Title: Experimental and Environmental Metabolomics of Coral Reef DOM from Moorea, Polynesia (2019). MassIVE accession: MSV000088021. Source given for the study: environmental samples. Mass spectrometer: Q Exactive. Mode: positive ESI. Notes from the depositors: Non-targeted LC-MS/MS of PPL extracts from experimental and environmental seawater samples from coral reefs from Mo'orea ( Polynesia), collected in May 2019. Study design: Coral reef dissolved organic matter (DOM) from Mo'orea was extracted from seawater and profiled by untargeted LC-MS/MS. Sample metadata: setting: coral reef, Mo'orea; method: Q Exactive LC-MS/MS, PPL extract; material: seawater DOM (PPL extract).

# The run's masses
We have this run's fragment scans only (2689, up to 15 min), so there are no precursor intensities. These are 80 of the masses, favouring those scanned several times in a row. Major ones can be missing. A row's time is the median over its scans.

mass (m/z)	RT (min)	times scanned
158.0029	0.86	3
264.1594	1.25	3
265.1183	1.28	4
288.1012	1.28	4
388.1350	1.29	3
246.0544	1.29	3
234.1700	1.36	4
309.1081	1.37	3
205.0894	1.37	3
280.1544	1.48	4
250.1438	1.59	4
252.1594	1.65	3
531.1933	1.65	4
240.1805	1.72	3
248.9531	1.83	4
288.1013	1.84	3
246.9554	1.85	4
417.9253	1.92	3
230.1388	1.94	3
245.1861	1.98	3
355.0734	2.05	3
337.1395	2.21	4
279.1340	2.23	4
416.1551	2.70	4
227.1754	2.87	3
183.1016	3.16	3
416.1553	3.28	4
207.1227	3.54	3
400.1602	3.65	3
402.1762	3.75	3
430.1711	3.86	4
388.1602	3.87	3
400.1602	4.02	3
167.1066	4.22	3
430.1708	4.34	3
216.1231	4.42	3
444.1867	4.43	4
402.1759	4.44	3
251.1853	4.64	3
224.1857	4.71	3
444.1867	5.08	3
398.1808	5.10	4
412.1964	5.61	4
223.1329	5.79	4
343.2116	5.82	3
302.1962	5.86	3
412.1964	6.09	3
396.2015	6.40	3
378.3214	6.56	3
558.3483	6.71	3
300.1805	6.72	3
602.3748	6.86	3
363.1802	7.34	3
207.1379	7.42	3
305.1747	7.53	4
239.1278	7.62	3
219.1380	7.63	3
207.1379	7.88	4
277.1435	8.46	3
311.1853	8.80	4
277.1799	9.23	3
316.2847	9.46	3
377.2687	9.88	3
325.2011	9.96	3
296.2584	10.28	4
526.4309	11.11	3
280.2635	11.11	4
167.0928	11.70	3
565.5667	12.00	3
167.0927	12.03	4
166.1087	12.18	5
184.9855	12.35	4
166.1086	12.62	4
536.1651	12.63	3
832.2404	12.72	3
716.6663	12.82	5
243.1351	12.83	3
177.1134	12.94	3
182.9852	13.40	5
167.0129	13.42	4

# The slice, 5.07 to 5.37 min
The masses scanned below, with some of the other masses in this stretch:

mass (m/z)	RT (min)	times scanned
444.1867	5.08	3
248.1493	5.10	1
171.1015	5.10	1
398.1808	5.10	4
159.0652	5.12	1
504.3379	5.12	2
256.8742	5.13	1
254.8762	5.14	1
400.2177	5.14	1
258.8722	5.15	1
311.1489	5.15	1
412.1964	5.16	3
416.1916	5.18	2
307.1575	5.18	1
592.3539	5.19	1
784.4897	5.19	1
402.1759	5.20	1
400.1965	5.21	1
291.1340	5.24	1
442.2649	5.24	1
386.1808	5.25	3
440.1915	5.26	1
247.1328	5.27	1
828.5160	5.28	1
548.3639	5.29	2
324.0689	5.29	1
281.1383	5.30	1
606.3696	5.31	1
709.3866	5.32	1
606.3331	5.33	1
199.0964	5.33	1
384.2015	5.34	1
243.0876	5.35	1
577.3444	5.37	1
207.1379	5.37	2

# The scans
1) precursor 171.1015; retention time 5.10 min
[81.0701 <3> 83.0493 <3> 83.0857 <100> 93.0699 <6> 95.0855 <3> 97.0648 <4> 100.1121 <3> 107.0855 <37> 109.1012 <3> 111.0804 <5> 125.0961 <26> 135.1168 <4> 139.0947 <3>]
Ion formula C9H15O3+; adduct and structure open. Likely class: Lactones.
Peak assignments: 83.0857: C6H11+ | 93.0699: C7H9+ | 107.0855: C8H11+ | 111.0804: C7H11O+ | 125.0961: C8H13O+

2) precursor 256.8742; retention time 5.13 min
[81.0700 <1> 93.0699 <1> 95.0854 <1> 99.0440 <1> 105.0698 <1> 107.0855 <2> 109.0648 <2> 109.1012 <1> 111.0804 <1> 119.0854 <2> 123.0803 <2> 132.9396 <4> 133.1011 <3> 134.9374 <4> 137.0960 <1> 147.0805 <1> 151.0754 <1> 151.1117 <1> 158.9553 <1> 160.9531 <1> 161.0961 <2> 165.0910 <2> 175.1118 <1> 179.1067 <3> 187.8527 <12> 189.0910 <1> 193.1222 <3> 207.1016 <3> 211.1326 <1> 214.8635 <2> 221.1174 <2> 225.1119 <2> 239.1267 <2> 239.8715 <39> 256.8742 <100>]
Not annotated.

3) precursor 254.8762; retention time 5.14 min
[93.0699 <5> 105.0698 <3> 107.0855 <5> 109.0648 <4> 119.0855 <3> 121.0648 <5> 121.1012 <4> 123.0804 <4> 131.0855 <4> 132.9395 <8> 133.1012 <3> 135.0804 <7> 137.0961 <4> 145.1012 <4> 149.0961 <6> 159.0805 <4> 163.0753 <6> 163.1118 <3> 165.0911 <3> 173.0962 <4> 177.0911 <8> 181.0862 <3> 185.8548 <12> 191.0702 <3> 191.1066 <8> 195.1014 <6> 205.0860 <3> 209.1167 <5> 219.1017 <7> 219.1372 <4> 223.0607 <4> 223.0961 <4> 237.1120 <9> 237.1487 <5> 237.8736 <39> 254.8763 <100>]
Tentative composition C4H5Br2N2O+.

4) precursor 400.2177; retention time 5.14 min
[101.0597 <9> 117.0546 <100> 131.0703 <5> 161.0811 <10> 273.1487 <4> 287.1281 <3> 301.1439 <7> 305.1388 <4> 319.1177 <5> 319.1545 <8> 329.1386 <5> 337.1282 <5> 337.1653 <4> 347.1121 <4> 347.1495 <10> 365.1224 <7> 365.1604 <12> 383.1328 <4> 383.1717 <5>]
Tentatively COC(=O)COCCOCCOCCOCCOCCOCC(=O)OC or a related isomer (C16H30O10, [M+NH4]+). Likely class: Carboxylic acids and derivatives.
Peak assignments: 101.0597: C5H9O2+ | 117.0546: C5H9O3+ | 131.0703: C6H11O3+ | 161.0811: C7H13O4+
Structure candidates for C16H30O10 [M+NH4]+, most likely first: COC(=O)COCCOCCOCCOCCOCCOCC(=O)OC (7%) | O=C(O)CCOCCOCCOCCOCCOCCOCCC(=O)O (7%) | something else (86%)

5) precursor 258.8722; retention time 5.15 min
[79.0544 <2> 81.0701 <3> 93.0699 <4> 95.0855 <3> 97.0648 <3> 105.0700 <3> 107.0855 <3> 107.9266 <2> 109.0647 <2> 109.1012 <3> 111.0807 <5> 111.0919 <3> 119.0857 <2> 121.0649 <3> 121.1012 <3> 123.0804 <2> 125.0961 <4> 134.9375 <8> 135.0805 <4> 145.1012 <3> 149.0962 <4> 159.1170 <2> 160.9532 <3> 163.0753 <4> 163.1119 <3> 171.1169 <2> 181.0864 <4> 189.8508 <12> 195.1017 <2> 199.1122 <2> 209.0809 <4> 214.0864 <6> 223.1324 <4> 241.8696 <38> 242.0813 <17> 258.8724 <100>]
Unknown.

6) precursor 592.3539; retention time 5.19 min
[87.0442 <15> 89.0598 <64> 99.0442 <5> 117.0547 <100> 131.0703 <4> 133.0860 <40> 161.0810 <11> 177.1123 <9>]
Likely COC(=O)COCCOCCOCCOCCOCCOCCOCCOCCOCCOCCOCCO (C25H50O14, [M+NH4]+). Likely class: Carboxylic acids and derivatives.
Peak assignments: 87.0442: C4H7O2+ | 89.0598: C4H9O2+ | 99.0442: C5H7O2+ | 117.0547: C5H9O3+ | 133.0860: C6H13O3+ | 161.0810: C7H13O4+ | 177.1123: C8H17O4+
Structure candidates for C25H50O14 [M+NH4]+, most likely first: COC(=O)COCCOCCOCCOCCOCCOCCOCCOCCOCCOCCOCCO (73%) | something else (27%)

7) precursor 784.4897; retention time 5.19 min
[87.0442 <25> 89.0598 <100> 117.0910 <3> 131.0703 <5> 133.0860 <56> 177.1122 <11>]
Likely HO-PEG17-OH, OCCOCCOCCOCCOCCOCCOCCOCCOCCOCCOCCOCCOCCOCCOCCOCCOCCO (C34H70O18, [M+NH4]+). Likely class: Organooxygen compounds.
Peak assignments: 87.0442: C4H7O2+ | 89.0598: C4H9O2+ | 131.0703: C6H11O3+ | 133.0860: C6H13O3+ | 177.1122: C8H17O4+
Structure candidates for C34H70O18 [M+NH4]+, most likely first: HO-PEG17-OH, OCCOCCOCCOCCOCCOCCOCCOCCOCCOCCOCCOCCOCCOCCOCCOCCOCCO (87%) | something else (13%)

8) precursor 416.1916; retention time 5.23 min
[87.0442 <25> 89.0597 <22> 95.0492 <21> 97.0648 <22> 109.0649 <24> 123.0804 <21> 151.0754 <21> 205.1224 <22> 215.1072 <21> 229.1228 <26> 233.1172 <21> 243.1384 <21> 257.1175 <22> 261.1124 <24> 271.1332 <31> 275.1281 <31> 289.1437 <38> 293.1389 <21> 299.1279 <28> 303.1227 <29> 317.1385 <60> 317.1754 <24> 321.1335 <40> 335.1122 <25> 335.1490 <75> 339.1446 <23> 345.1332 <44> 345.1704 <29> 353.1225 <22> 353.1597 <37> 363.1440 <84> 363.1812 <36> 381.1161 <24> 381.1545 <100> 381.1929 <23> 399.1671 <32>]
Likely formula C19H26O9 ([M+NH4]+, ion C19H30NO9+).
Peak assignments: 87.0442: C4H7O2+ | 89.0597: C4H9O2+ | 95.0492: C6H7O+ | 97.0648: C6H9O+ | 109.0649: C7H9O+ | 123.0804: C8H11O+ | 151.0754: C9H11O2+ | 205.1224: C13H17O2+ | 215.1072: C14H15O2+ | 233.1172: C14H17O3+ | 243.1384: C16H19O2+ | 257.1175: C16H17O3+ | 271.1332: C17H19O3+ | 275.1281: C16H19O4+ | 289.1437: C17H21O4+ | 293.1389: C16H21O5+ | 299.1279: C18H19O4+ | 303.1227: C17H19O5+ | 317.1385: C18H21O5+ | 321.1335: C17H21O6+ | 335.1122: C17H19O7+ | 335.1490: C18H23O6+ | 339.1446: C17H23O7+ | 345.1332: C19H21O6+ | 353.1225: C17H21O8+ | 353.1597: C18H25O7+ | 363.1440: C19H23O7+ | 381.1545: C19H25O8+

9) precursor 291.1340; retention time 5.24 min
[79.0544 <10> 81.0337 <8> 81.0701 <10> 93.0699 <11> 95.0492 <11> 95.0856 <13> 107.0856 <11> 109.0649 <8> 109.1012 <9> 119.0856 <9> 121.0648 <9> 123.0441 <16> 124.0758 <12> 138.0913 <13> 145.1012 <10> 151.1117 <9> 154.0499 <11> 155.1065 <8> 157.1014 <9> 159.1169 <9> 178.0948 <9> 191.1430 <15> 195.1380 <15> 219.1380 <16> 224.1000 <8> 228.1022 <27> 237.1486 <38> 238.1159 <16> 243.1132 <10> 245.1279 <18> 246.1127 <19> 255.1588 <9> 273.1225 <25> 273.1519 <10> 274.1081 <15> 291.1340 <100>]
Likely formula C15H18N2O4 ([M+H]+, ion C15H19N2O4+).
Peak assignments: 79.0544: C6H7+ | 81.0337: C5H5O+ | 81.0701: C6H9+ | 93.0699: C7H9+ | 95.0492: C6H7O+ | 95.0856: C7H11+ | 107.0856: C8H11+ | 109.0649: C7H9O+ | 109.1012: C8H13+ | 119.0856: C9H11+ | 121.0648: C8H9O+ | 123.0441: C7H7O2+ | 124.0758: C7H10NO+ | 138.0913: C8H12NO+ | 145.1012: C11H13+ | 151.1117: C10H15O+ | 154.0499: C7H8NO3+ | 155.1065: C9H15O2+ | 157.1014: C12H13+ | 159.1169: C12H15+ | 191.1430: C13H19O+ | 195.1380: C12H19O2+ | 219.1380: C14H19O2+ | 228.1022: C14H14NO2+ | 243.1132: C14H15N2O2+ | 245.1279: C14H17N2O2+ | 246.1127: C14H16NO3+ | 274.1081: C15H16NO4+ | 291.1340: C15H19N2O4+ precursor

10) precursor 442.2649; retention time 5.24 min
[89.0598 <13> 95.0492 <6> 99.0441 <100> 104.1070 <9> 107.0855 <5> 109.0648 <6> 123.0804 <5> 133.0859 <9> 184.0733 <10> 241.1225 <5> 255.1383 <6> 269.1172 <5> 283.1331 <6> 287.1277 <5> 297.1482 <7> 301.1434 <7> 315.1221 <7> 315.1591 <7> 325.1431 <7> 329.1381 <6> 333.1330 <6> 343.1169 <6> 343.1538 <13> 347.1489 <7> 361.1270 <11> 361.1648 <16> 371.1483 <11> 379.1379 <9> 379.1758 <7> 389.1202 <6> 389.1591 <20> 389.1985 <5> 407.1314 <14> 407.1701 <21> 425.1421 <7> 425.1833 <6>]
Tentatively C=CC(=O)OCCOCCOCCOCCOCCOCCOCCOCCO or a related isomer (C19H36O10, [M+NH4]+).
Peak assignments: 89.0598: C4H9O2+ | 95.0492: C6H7O+ | 99.0441: C5H7O2+ | 107.0855: C8H11+ | 109.0648: C7H9O+ | 123.0804: C8H11O+ | 133.0859: C6H13O3+ | 241.1225: C16H17O2+
Structure candidates for C19H36O10 [M+NH4]+, most likely first: C=CC(=O)OCCOCCOCCOCCOCCOCCOCCOCCO (29%) | something else (71%)

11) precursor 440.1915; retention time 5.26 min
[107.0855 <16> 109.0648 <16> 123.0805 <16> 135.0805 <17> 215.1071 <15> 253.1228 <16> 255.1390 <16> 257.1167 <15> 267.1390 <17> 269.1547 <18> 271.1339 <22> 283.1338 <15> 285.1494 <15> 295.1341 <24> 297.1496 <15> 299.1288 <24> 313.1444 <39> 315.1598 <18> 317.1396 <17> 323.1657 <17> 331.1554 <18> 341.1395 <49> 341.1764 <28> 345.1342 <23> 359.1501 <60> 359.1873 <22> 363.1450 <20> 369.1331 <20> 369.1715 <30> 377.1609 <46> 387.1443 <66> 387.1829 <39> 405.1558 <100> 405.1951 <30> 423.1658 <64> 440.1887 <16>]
Likely formula C21H26O9 ([M+NH4]+, ion C21H30NO9+).
Peak assignments: 107.0855: C8H11+ | 109.0648: C7H9O+ | 123.0805: C8H11O+ | 135.0805: C9H11O+ | 215.1071: C14H15O2+ | 255.1390: C17H19O2+ | 257.1167: C16H17O3+ | 267.1390: C18H19O2+ | 269.1547: C18H21O2+ | 271.1339: C17H19O3+ | 283.1338: C18H19O3+ | 285.1494: C18H21O3+ | 297.1496: C19H21O3+ | 299.1288: C18H19O4+ | 313.1444: C19H21O4+ | 315.1598: C19H23O4+ | 341.1395: C20H21O5+ | 345.1342: C19H21O6+ | 359.1501: C20H23O6+ | 363.1450: C19H23O7+ | 369.1331: C21H21O6+ | 387.1443: C21H23O7+ | 423.1658: C21H27O9+ | 440.1887: C21H30NO9+ precursor

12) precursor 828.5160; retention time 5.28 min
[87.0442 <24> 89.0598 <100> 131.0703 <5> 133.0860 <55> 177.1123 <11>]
Likely OCCOCCOCCOCCOCCOCCOCCOCCOCCOCCOCCOCCOCCOCCOCCOCCOCCOCCO (C36H74O19, [M+NH4]+).
Peak assignments: 87.0442: C4H7O2+ | 89.0598: C4H9O2+ | 131.0703: C6H11O3+ | 133.0860: C6H13O3+ | 177.1123: C8H17O4+
Structure candidates for C36H74O19 [M+NH4]+, most likely first: OCCOCCOCCOCCOCCOCCOCCOCCOCCOCCOCCOCCOCCOCCOCCOCCOCCOCCO (70%) | something else (30%)

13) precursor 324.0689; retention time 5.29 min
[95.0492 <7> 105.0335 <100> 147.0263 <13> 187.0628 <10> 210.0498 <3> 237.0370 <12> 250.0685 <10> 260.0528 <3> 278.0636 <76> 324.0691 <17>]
Likely formula C18H13NO3S ([M+H]+, ion C18H14NO3S+).
Peak assignments: 95.0492: C6H7O+ | 105.0335: C7H5O+ | 147.0263: C9H7S+ | 187.0628: C11H9NO2+• | 237.0370: C15H9OS+ | 250.0685: C16H12NS+ | 278.0636: C17H12NOS+ | 324.0691: C18H14NO3S+ precursor

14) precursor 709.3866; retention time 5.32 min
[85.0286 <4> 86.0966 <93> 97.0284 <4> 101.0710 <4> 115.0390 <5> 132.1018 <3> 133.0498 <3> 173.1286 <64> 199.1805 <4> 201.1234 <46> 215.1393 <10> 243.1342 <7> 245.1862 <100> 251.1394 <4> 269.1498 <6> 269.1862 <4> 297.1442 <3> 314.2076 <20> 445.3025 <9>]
Candidate ion formulas, none certain: C31H57N4O14+, score 0.14. By mass alone: 173.1286 C8H17N2O2+, 86.0966 C5H12N+.

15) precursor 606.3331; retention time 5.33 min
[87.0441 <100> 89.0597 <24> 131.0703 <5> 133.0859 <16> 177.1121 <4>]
[M+NH4]+ of C25H48O15; best candidate, uncertain: COC(=O)COCCOCCOCCOCCOCCOCCOCCOCCOCCOCCOCC(=O)O. Likely class: Carboxylic acids and derivatives. This scan alone may not settle the call.
Peak assignments: 87.0441: C4H7O2+ | 89.0597: C4H9O2+ | 131.0703: C6H11O3+ | 133.0859: C6H13O3+
Structure candidates for C25H48O15 [M+NH4]+, most likely first: COC(=O)COCCOCCOCCOCCOCCOCCOCCOCCOCCOCCOCC(=O)O (66%) | something else (34%)

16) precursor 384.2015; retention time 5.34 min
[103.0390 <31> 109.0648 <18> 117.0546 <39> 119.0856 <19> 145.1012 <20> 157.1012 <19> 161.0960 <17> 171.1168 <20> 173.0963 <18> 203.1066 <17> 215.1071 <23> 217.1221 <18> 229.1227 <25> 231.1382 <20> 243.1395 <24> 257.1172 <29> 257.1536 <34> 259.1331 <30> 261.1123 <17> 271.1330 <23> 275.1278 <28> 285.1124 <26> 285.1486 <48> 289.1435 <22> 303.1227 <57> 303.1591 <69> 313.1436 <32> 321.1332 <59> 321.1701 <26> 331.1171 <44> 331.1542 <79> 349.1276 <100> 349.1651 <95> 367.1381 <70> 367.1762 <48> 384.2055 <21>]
Likely formula C19H26O7 ([M+NH4]+, ion C19H30NO7+).
Peak assignments: 103.0390: C4H7O3+ | 109.0648: C7H9O+ | 117.0546: C5H9O3+ | 119.0856: C9H11+ | 145.1012: C11H13+ | 157.1012: C12H13+ | 161.0960: C11H13O+ | 171.1168: C13H15+ | 173.0963: C12H13O+ | 203.1066: C13H15O2+ | 217.1221: C14H17O2+ | 231.1382: C15H19O2+ | 257.1172: C16H17O3+ | 257.1536: C17H21O2+ | 259.1331: C16H19O3+ | 271.1330: C17H19O3+ | 275.1278: C16H19O4+ | 285.1124: C17H17O4+ | 285.1486: C18H21O3+ | 289.1435: C17H21O4+ | 303.1227: C17H19O5+ | 303.1591: C18H23O4+ | 313.1436: C19H21O4+ | 321.1332: C17H21O6+ | 321.1701: C18H25O5+ | 331.1542: C19H23O5+ | 349.1651: C19H25O6+ | 367.1762: C19H27O7+ | 384.2055: C19H30NO7+ precursor

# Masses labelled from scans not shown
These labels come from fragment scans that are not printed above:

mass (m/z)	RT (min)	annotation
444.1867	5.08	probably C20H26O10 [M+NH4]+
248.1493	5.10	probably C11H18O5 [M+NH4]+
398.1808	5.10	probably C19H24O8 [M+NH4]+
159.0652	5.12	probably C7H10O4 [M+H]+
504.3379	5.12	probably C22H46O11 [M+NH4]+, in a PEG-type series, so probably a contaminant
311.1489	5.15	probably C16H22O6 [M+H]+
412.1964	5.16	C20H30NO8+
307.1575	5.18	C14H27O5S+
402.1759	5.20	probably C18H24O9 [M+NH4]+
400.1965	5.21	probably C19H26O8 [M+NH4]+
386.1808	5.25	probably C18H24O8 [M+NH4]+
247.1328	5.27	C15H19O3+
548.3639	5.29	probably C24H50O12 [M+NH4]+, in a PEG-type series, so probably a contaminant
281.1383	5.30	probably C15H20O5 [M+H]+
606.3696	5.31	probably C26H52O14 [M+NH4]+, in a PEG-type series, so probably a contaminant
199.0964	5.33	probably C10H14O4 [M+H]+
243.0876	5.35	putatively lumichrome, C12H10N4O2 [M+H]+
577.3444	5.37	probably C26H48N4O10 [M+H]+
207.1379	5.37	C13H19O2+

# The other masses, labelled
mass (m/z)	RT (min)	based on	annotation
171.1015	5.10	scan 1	C9H15O3+
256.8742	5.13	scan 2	not assigned
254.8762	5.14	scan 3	tentatively C4H5Br2N2O+
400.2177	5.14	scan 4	tentatively COC(=O)COCCOCCOCCOCCOCCOCC(=O)OC or an isomer, C16H30O10 [M+NH4]+, usually a lab contaminant
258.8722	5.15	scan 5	not assigned
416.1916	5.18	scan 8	probably C19H26O9 [M+NH4]+
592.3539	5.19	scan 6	likely COC(=O)COCCOCCOCCOCCOCCOCCOCCOCCOCCOCCOCCO, C25H50O14 [M+NH4]+, usually a lab contaminant
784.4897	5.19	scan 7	likely HO-PEG17-OH, C34H70O18 [M+NH4]+, usually a lab contaminant
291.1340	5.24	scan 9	probably C15H18N2O4 [M+H]+
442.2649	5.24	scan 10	tentatively C=CC(=O)OCCOCCOCCOCCOCCOCCOCCOCCO or an isomer, C19H36O10 [M+NH4]+, usually a lab contaminant
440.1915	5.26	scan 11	probably C21H26O9 [M+NH4]+
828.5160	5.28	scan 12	likely OCCOCCOCCOCCOCCOCCOCCOCCOCCOCCOCCOCCOCCOCCOCCOCCOCCOCCO, C36H74O19 [M+NH4]+, usually a lab contaminant
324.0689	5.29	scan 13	probably C18H13NO3S [M+H]+
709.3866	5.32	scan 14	not assigned
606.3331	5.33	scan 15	tentatively COC(=O)COCCOCCOCCOCCOCCOCCOCCOCCOCCOCCOCC(=O)O, C25H48O15 [M+NH4]+, usually a lab contaminant
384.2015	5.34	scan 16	probably C19H26O7 [M+NH4]+